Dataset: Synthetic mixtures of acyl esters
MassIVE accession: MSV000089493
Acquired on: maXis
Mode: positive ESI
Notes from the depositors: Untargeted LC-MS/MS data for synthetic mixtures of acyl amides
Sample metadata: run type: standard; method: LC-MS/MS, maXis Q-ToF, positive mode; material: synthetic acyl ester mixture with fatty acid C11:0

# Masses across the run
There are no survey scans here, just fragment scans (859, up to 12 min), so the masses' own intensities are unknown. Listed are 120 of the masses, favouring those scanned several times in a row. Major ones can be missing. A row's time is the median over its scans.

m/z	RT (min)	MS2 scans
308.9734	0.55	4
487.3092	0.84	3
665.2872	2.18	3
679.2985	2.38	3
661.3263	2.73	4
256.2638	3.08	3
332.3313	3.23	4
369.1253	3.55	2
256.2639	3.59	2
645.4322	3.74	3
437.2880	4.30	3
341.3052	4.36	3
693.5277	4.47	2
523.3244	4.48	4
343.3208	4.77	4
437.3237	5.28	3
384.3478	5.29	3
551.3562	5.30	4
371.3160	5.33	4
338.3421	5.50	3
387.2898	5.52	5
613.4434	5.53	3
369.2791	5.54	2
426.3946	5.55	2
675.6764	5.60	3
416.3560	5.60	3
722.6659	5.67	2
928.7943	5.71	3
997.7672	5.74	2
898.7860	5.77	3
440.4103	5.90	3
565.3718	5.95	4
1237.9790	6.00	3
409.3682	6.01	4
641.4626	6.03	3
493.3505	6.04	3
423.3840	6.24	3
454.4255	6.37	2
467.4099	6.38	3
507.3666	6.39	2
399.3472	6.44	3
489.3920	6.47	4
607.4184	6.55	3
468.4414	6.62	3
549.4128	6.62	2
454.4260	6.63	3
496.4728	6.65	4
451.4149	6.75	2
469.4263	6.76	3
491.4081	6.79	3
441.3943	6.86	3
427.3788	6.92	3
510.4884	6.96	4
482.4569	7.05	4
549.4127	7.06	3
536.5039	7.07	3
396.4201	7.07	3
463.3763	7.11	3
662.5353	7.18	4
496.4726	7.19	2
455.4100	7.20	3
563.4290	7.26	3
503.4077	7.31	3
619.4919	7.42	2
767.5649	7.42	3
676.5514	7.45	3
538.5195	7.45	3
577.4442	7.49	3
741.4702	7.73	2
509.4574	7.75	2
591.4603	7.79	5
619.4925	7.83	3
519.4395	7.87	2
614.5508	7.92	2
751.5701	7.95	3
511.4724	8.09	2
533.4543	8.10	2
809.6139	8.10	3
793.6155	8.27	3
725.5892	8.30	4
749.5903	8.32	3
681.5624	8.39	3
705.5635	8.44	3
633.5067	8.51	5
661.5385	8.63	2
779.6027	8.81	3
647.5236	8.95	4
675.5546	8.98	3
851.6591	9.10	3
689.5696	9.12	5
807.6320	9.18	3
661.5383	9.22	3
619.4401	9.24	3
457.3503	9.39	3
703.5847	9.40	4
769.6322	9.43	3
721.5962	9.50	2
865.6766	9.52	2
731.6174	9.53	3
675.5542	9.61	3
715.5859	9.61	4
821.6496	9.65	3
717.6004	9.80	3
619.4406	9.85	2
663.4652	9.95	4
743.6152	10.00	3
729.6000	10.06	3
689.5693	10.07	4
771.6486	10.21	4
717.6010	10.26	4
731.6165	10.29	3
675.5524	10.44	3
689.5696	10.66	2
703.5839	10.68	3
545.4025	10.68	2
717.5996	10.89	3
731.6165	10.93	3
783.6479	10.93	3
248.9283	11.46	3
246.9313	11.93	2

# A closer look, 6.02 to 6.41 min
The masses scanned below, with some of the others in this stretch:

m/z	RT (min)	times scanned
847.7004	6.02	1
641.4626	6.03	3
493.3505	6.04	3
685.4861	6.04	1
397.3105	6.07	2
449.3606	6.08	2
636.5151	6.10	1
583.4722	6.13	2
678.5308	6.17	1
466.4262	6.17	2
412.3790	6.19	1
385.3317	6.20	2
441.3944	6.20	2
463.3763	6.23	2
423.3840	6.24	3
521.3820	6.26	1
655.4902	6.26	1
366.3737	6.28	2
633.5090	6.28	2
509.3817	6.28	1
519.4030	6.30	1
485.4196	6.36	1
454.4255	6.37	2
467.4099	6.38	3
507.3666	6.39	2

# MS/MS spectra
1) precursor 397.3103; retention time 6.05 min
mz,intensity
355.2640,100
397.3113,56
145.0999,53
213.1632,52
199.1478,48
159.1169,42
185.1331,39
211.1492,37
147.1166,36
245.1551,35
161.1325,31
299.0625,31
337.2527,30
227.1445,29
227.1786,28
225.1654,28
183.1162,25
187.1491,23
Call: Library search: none. No confident formula. Losses from the precursor: C3H6 to 355.2640. By mass alone: 161.1325 C12H17+, 159.1169 C12H15+, 147.1166 C11H15+.

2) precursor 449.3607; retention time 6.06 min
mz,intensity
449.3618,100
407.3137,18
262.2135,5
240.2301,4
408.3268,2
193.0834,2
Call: Ion formula probably C26H50NaO4+.
Candidates for C26H50O4 [M+Na]+, with the chance of each: 31% Dioctyl sebacate, CCCCCCCCOC(=O)CCCCCCCCC(=O)OCCCCCCCC; 69% not listed
Fragment ions: 449.3618: C26H50NaO4+ precursor; 407.3137: C23H44NaO4+ loss of C3H6; 193.0834: C9H14NaO3+

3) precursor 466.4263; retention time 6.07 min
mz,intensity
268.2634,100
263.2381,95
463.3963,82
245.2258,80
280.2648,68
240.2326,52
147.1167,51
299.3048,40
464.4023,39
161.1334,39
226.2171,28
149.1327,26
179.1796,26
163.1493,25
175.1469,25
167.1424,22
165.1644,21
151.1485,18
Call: Ion formula probably C29H56NO3+.
Fragment ions: 268.2634: C17H34NO+ loss of C12H22O2; 263.2381: C18H31O+; 245.2258: C18H29+; 240.2326: C15H30NO+; 226.2171: C14H28NO+; 179.1796: C13H23+; 167.1424: C11H19O+; 165.1644: C12H21+; 161.1334: C12H17+; 151.1485: C11H19+; 149.1327: C11H17+; 147.1167: C11H15+

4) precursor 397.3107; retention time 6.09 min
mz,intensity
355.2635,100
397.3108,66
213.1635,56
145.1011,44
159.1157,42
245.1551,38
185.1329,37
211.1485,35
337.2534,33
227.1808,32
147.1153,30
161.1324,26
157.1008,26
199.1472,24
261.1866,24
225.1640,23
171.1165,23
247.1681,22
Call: Ion formula probably C27H41O2+.
Fragment ions: 397.3108: C27H41O2+ precursor; 355.2635: C24H35O2+ loss of C3H6; 337.2534: C24H33O+ loss of C3H8O; 225.1640: C17H21+ loss of C10H20O2; 213.1635: C16H21+ loss of C11H20O2; 211.1485: C16H19+ loss of C11H22O2; 185.1329: C14H17+; 171.1165: C13H15+; 161.1324: C12H17+; 157.1008: C12H13+; 145.1011: C11H13+

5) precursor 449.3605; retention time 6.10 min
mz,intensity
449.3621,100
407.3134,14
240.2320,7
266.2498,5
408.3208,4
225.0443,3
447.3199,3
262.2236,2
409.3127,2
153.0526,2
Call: Ion formula C26H50NaO4+; adduct and structure open. Another ion of the same compound would help confirm this.

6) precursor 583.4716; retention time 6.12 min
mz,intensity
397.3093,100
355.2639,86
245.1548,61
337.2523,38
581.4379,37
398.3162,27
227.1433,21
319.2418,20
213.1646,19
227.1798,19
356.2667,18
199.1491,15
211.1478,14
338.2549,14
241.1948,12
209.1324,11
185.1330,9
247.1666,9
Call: Ion formula probably C38H63O4+.
Candidates for C38H66O6 [M+H-2H2O]+, with the chance of each: 48% CCCCCCCCCCCCCC(=O)OC1CCC2(C)C(C1)CC(O)C1C2CC(O)C2(C)C(C(C)CCC(=O)O)CCC12; 52% not listed
Fragment ions: 397.3093: C27H41O2+ loss of C11H22O2; 355.2639: C24H35O2+; 337.2523: C24H33O+; 319.2418: C24H31+; 241.1948: C18H25+; 227.1798: C17H23+; 227.1433: C16H19O+; 213.1646: C16H21+; 211.1478: C16H19+; 209.1324: C16H17+; 199.1491: C15H19+; 185.1330: C14H17+

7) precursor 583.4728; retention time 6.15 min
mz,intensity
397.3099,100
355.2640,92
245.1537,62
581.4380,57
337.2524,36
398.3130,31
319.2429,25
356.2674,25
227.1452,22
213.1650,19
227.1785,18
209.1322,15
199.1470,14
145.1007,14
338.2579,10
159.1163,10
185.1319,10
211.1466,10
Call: Ion formula probably C38H63O4+.
Candidates for C38H66O6 [M+H-2H2O]+, with the chance of each: 48% CCCCCCCCCCCCCC(=O)OC1CCC2(C)C(C1)CC(O)C1C2CC(O)C2(C)C(C(C)CCC(=O)O)CCC12; 52% not listed
Fragment ions: 397.3099: C27H41O2+ loss of C11H22O2; 355.2640: C24H35O2+; 337.2524: C24H33O+; 319.2429: C24H31+; 245.1537: C16H21O2+; 227.1785: C17H23+; 209.1322: C16H17+; 185.1319: C14H17+; 159.1163: C12H15+; 145.1007: C11H13+

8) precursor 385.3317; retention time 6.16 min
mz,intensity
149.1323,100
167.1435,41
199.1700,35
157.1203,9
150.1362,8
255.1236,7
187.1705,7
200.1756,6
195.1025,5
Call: Ion C23H45O4+, likely [M+H]+ of C23H44O4; structure open. Class: Fatty Acyls.
Candidates for C23H44O4 [M+H]+, with the chance of each: 20% 3-dodecanoyloxyundecanoic acid, CCCCCCCCCCCC(=O)OC(CCCCCCCC)CC(=O)O; 18% 3-hydroxy lauric acid-C11:0, CCCCCCCCCCC(=O)OC(CCCCCCCCC)CC(=O)O; 62% not listed
Fragment ions: 199.1700: C12H23O2+ loss of C11H22O2; 167.1435: C11H19O+; 149.1323: C11H17+

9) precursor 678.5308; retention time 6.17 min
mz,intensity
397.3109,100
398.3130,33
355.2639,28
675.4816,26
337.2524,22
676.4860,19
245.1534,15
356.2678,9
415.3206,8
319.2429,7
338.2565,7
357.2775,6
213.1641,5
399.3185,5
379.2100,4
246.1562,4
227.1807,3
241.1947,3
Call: Ion formula probably C40H72NO7+. Another ion of the same compound would help confirm this. Some main peaks are unassigned, so the spectrum may be mixed.

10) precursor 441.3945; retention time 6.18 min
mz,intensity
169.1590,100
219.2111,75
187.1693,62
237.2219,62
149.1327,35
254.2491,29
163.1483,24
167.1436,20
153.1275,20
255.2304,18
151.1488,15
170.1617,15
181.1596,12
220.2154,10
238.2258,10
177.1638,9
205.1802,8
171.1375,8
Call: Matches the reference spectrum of 3-hydroxy palmitic acid-C11:0. Formula C27H52O4, ion [M+H]+, structure CCCCCCCCCCCCCC(CC(=O)O)OC(=O)CCCCCCCCCC. Chain, branch and double-bond positions are not determined.
Fragment ions: 237.2219: C16H29O+; 219.2111: C16H27+; 205.1802: C11H25O3+; 187.1693: C11H23O2+; 181.1596: C12H21O+; 177.1638: C13H21+; 171.1375: C10H19O2+; 169.1590: C11H21O+; 167.1436: C11H19O+; 163.1483: C12H19+; 153.1275: C10H17O+; 151.1488: C11H19+; 149.1327: C11H17+

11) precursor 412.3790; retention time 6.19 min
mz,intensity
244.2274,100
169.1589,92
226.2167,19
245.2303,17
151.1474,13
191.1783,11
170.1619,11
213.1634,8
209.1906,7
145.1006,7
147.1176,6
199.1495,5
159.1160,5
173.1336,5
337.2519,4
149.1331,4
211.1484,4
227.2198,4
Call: Ion formula C25H50NO3+; adduct and structure open.
Fragment ions: 244.2274: C14H30NO2+ loss of C11H20O; 226.2167: C14H28NO+ loss of C11H22O2; 213.1634: C16H21+; 209.1906: C14H25O+; 169.1589: C11H21O+; 159.1160: C12H15+; 151.1474: C11H19+; 147.1176: C11H15+; 145.1006: C11H13+

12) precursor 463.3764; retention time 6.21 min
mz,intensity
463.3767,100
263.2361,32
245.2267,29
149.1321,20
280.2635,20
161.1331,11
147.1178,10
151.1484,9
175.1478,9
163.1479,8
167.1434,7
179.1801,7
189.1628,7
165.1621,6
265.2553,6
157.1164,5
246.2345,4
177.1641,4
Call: Appears at about the same time as scan 10, and together they fit one molecule, C27H52O4, as [M+H]+ there and [M+Na]+ here. From this scan alone: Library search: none. No confident formula. By mass alone: 167.1434 C11H19O+, 163.1479 C12H19+, 161.1331 C12H17+, 151.1484 C11H19+, 149.1321 C11H17+.

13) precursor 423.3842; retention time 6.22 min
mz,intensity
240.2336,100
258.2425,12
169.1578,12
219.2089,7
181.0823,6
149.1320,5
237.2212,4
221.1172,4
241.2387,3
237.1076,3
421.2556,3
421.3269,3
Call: Ion formula C27H51O3+; adduct and structure open. Another ion of the same compound would help confirm this. Some main peaks are unassigned, so the spectrum may be mixed.

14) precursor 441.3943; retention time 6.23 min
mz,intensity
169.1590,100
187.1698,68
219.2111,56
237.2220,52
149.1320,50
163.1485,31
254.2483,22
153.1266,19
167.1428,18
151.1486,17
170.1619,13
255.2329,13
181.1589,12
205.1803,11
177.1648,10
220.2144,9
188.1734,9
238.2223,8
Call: [M+H]+ of 3-hydroxy palmitic acid-C11:0 (C27H52O4); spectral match. CCCCCCCCCCCCCC(CC(=O)O)OC(=O)CCCCCCCCCC Chain isomers are possible.
Fragment ions: 255.2329: C16H31O2+ loss of C11H22O2; 237.2220: C16H29O+; 219.2111: C16H27+; 205.1803: C11H25O3+; 187.1698: C11H23O2+; 181.1589: C12H21O+; 169.1590: C11H21O+; 167.1428: C11H19O+; 163.1485: C12H19+; 153.1266: C10H17O+; 151.1486: C11H19+; 149.1320: C11H17+

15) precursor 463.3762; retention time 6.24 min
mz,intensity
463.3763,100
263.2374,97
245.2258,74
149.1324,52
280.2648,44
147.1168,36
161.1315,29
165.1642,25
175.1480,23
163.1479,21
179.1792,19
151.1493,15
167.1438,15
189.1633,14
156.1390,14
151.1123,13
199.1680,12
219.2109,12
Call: Comes out with scan 10, and together they fit one molecule, C27H52O4, as [M+H]+ there and [M+Na]+ here. [M+Na]+ of C27H52O4; a weak lead is 3-hydroxy palmitic acid-C11:0, CCCCCCCCCCCCCC(CC(=O)O)OC(=O)CCCCCCCCCC or something close to it. Class: Fatty Acyls. Another ion of the same compound would help confirm this.
Fragment ions: 463.3763: C27H52NaO4+ precursor; 263.2374: C18H31O+; 245.2258: C18H29+; 219.2109: C16H27+; 189.1633: C14H21+; 179.1792: C13H23+; 175.1480: C13H19+; 167.1438: C11H19O+; 165.1642: C12H21+; 163.1479: C12H19+; 151.1123: C10H15O+; 149.1324: C11H17+; 147.1168: C11H15+

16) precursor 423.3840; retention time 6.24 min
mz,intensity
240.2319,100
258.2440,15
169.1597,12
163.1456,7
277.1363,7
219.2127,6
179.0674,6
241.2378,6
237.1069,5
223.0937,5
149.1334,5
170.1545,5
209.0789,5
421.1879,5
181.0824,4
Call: Ion formula C27H51O3+; adduct and structure open. Another ion of the same compound would help confirm this. Some main peaks are unassigned, so the spectrum may be mixed.

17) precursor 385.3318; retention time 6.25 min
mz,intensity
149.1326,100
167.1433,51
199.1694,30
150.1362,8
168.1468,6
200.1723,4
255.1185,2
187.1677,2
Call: Ion C23H45O4+, likely [M+H]+ of C23H44O4; structure open.
Candidates for C23H44O4 [M+H]+, with the chance of each: 20% 3-dodecanoyloxyundecanoic acid, CCCCCCCCCCCC(=O)OC(CCCCCCCC)CC(=O)O; 18% 3-hydroxy lauric acid-C11:0, CCCCCCCCCCC(=O)OC(CCCCCCCCC)CC(=O)O; 62% not listed
Fragment ions: 199.1694: C12H23O2+ loss of C11H22O2; 167.1433: C11H19O+; 149.1326: C11H17+

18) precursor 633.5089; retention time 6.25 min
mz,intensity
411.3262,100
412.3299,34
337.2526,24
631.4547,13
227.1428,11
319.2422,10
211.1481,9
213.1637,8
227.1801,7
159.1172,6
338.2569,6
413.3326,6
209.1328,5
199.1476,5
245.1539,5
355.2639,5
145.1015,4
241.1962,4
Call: Ion formula probably C39H69O6+. Some main peaks are unassigned, so the spectrum may be mixed.

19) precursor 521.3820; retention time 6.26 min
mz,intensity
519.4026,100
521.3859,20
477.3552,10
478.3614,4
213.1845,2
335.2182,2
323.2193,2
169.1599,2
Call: Ion formula probably C29H54NaO6+. A better scan would help confirm this. Some main peaks are unassigned, so the spectrum may be mixed.

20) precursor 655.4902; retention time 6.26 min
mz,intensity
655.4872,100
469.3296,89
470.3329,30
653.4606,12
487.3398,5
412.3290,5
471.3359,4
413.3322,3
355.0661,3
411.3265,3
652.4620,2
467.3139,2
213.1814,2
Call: [M+Na]+ of C39H68O6; a weak lead is CCCCCCCCCCCCCC(=O)OC1CCC2(C)C(C1)CC(O)C1C2CC(O)C2(C)C(C(C)CCC(=O)OC)CCC12 or something close to it. Another ion of the same compound would help confirm this.
Fragment ions: 655.4872: C39H68NaO6+ precursor; 487.3398: C28H48NaO5+ loss of C11H20O; 469.3296: C28H46NaO4+ loss of C11H22O2

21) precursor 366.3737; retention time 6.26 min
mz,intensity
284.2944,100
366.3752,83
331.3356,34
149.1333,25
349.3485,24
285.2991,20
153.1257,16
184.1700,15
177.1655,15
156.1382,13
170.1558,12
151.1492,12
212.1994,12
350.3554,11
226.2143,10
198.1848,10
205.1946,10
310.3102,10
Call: Ion C24H48NO+, likely [M+H]+ of C24H47NO; structure open.
Fragment ions: 366.3752: C24H48NO+ precursor; 331.3356: C24H43+ loss of H2O + NH3; 310.3102: C20H40NO+ loss of C4H8; 284.2944: C18H38NO+ loss of C6H10; 198.1848: C12H24NO+ loss of C12H24; 184.1700: C11H22NO+ loss of C13H26; 156.1382: C9H18NO+; 151.1492: C11H19+; 149.1333: C11H17+

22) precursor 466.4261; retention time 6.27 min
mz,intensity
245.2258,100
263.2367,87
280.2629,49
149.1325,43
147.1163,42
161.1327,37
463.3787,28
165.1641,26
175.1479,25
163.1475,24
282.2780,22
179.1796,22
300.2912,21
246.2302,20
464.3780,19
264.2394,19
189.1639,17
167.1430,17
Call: Ion formula probably C29H56NO3+.
Fragment ions: 280.2629: C18H34NO+ loss of C11H22O2; 263.2367: C18H31O+; 245.2258: C18H29+; 189.1639: C14H21+; 179.1796: C13H23+; 175.1479: C13H19+; 167.1430: C11H19O+; 165.1641: C12H21+; 163.1475: C12H19+; 161.1327: C12H17+; 149.1325: C11H17+; 147.1163: C11H15+

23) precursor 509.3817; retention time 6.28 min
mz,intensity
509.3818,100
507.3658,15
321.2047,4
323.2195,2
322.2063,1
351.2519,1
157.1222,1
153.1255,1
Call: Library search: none. Candidate ion formulas, none certain: C28H54NaO6+ 0.21. By mass alone: 157.1222 C9H17O2+.

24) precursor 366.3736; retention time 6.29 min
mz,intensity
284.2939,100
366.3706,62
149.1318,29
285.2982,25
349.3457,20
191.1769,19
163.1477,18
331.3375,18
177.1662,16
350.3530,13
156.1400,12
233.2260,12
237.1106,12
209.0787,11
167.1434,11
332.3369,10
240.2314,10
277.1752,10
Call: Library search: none. Candidate ion formulas, none certain: C24H48NO+ 0.86. Top candidate: [M+H]+ of C24H47NO. Assuming C24H48NO+: fragments: 349.3457 C24H45O+, 284.2939 C18H38NO+, 240.2314 C15H30NO+, 167.1434 C11H19O+, 163.1477 C12H19+, 149.1318 C11H17+. Losses from the precursor: NH3 to 349.3457.

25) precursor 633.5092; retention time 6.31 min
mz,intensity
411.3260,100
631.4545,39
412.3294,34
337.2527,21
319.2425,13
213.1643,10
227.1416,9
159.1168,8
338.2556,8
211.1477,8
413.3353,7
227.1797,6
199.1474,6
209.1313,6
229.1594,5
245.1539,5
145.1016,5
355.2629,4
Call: Comes out with scan 20, and together they fit one molecule, C39H68O6, as [M+Na]+ there and [M+H]+ here. So this ion is probably C39H69O6+.

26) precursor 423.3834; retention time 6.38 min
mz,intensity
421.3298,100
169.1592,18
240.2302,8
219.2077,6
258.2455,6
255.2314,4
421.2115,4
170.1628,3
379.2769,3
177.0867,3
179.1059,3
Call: Ion formula probably C27H51O3+. Another ion of the same compound would help confirm this. Some main peaks are unassigned, so the spectrum may be mixed.

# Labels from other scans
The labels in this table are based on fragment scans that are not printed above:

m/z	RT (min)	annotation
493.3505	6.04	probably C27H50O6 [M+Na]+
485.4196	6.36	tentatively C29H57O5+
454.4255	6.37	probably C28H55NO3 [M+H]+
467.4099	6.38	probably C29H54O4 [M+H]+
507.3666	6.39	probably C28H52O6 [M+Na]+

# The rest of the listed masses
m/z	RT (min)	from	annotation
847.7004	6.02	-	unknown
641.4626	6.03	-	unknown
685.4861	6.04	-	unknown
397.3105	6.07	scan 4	tentatively C27H41O2+
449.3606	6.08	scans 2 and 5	tentatively C26H50NaO4+
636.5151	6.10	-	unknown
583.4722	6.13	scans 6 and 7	tentatively C38H63O4+
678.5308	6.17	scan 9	tentatively C40H72NO7+ (the spectrum may be mixed)
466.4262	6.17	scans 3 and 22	tentatively C29H56NO3+
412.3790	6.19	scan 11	C25H50NO3+
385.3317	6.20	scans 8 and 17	probably C23H44O4 [M+H]+
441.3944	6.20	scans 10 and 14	putatively 3-hydroxy palmitic acid-C11:0 or an isomer, C27H52O4 [M+H]+
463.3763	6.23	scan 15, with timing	probably [M+Na]+ of the molecule that gives 441.3944 (putatively 3-hydroxy palmitic acid-C11:0 or an isomer)
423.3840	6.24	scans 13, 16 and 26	probably C27H51O3+ (the spectrum may be mixed)
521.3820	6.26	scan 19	tentatively C29H54NaO6+ (the spectrum may be mixed)
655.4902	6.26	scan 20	tentatively CCCCCCCCCCCCCC(=O)OC1CCC2(C)C(C1)CC(O)C1C2CC(O)C2(C)C(C(C)CCC(=O)OC)CCC12 or an isomer, C39H68O6 [M+Na]+
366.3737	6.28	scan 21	probably C24H47NO [M+H]+
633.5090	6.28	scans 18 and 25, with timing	probably [M+H]+ of the molecule that gives 655.4902 (C39H68O6)
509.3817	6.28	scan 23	unknown
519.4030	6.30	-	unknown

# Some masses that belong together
- At 6.20 min, 2 masses probably come from one molecule, putatively 3-hydroxy palmitic acid-C11:0 or an isomer (C27H52O4): 441.3944 [M+H]+ and 463.3763 [M+Na]+.
- At 6.26 min, 2 masses probably come from one molecule, tentatively CCCCCCCCCCCCCC(=O)OC1CCC2(C)C(C1)CC(O)C1C2CC(O)C2(C)C(C(C)CCC(=O)OC)CCC12 or an isomer (C39H68O6): 655.4902 [M+Na]+ and 633.5090 [M+H]+.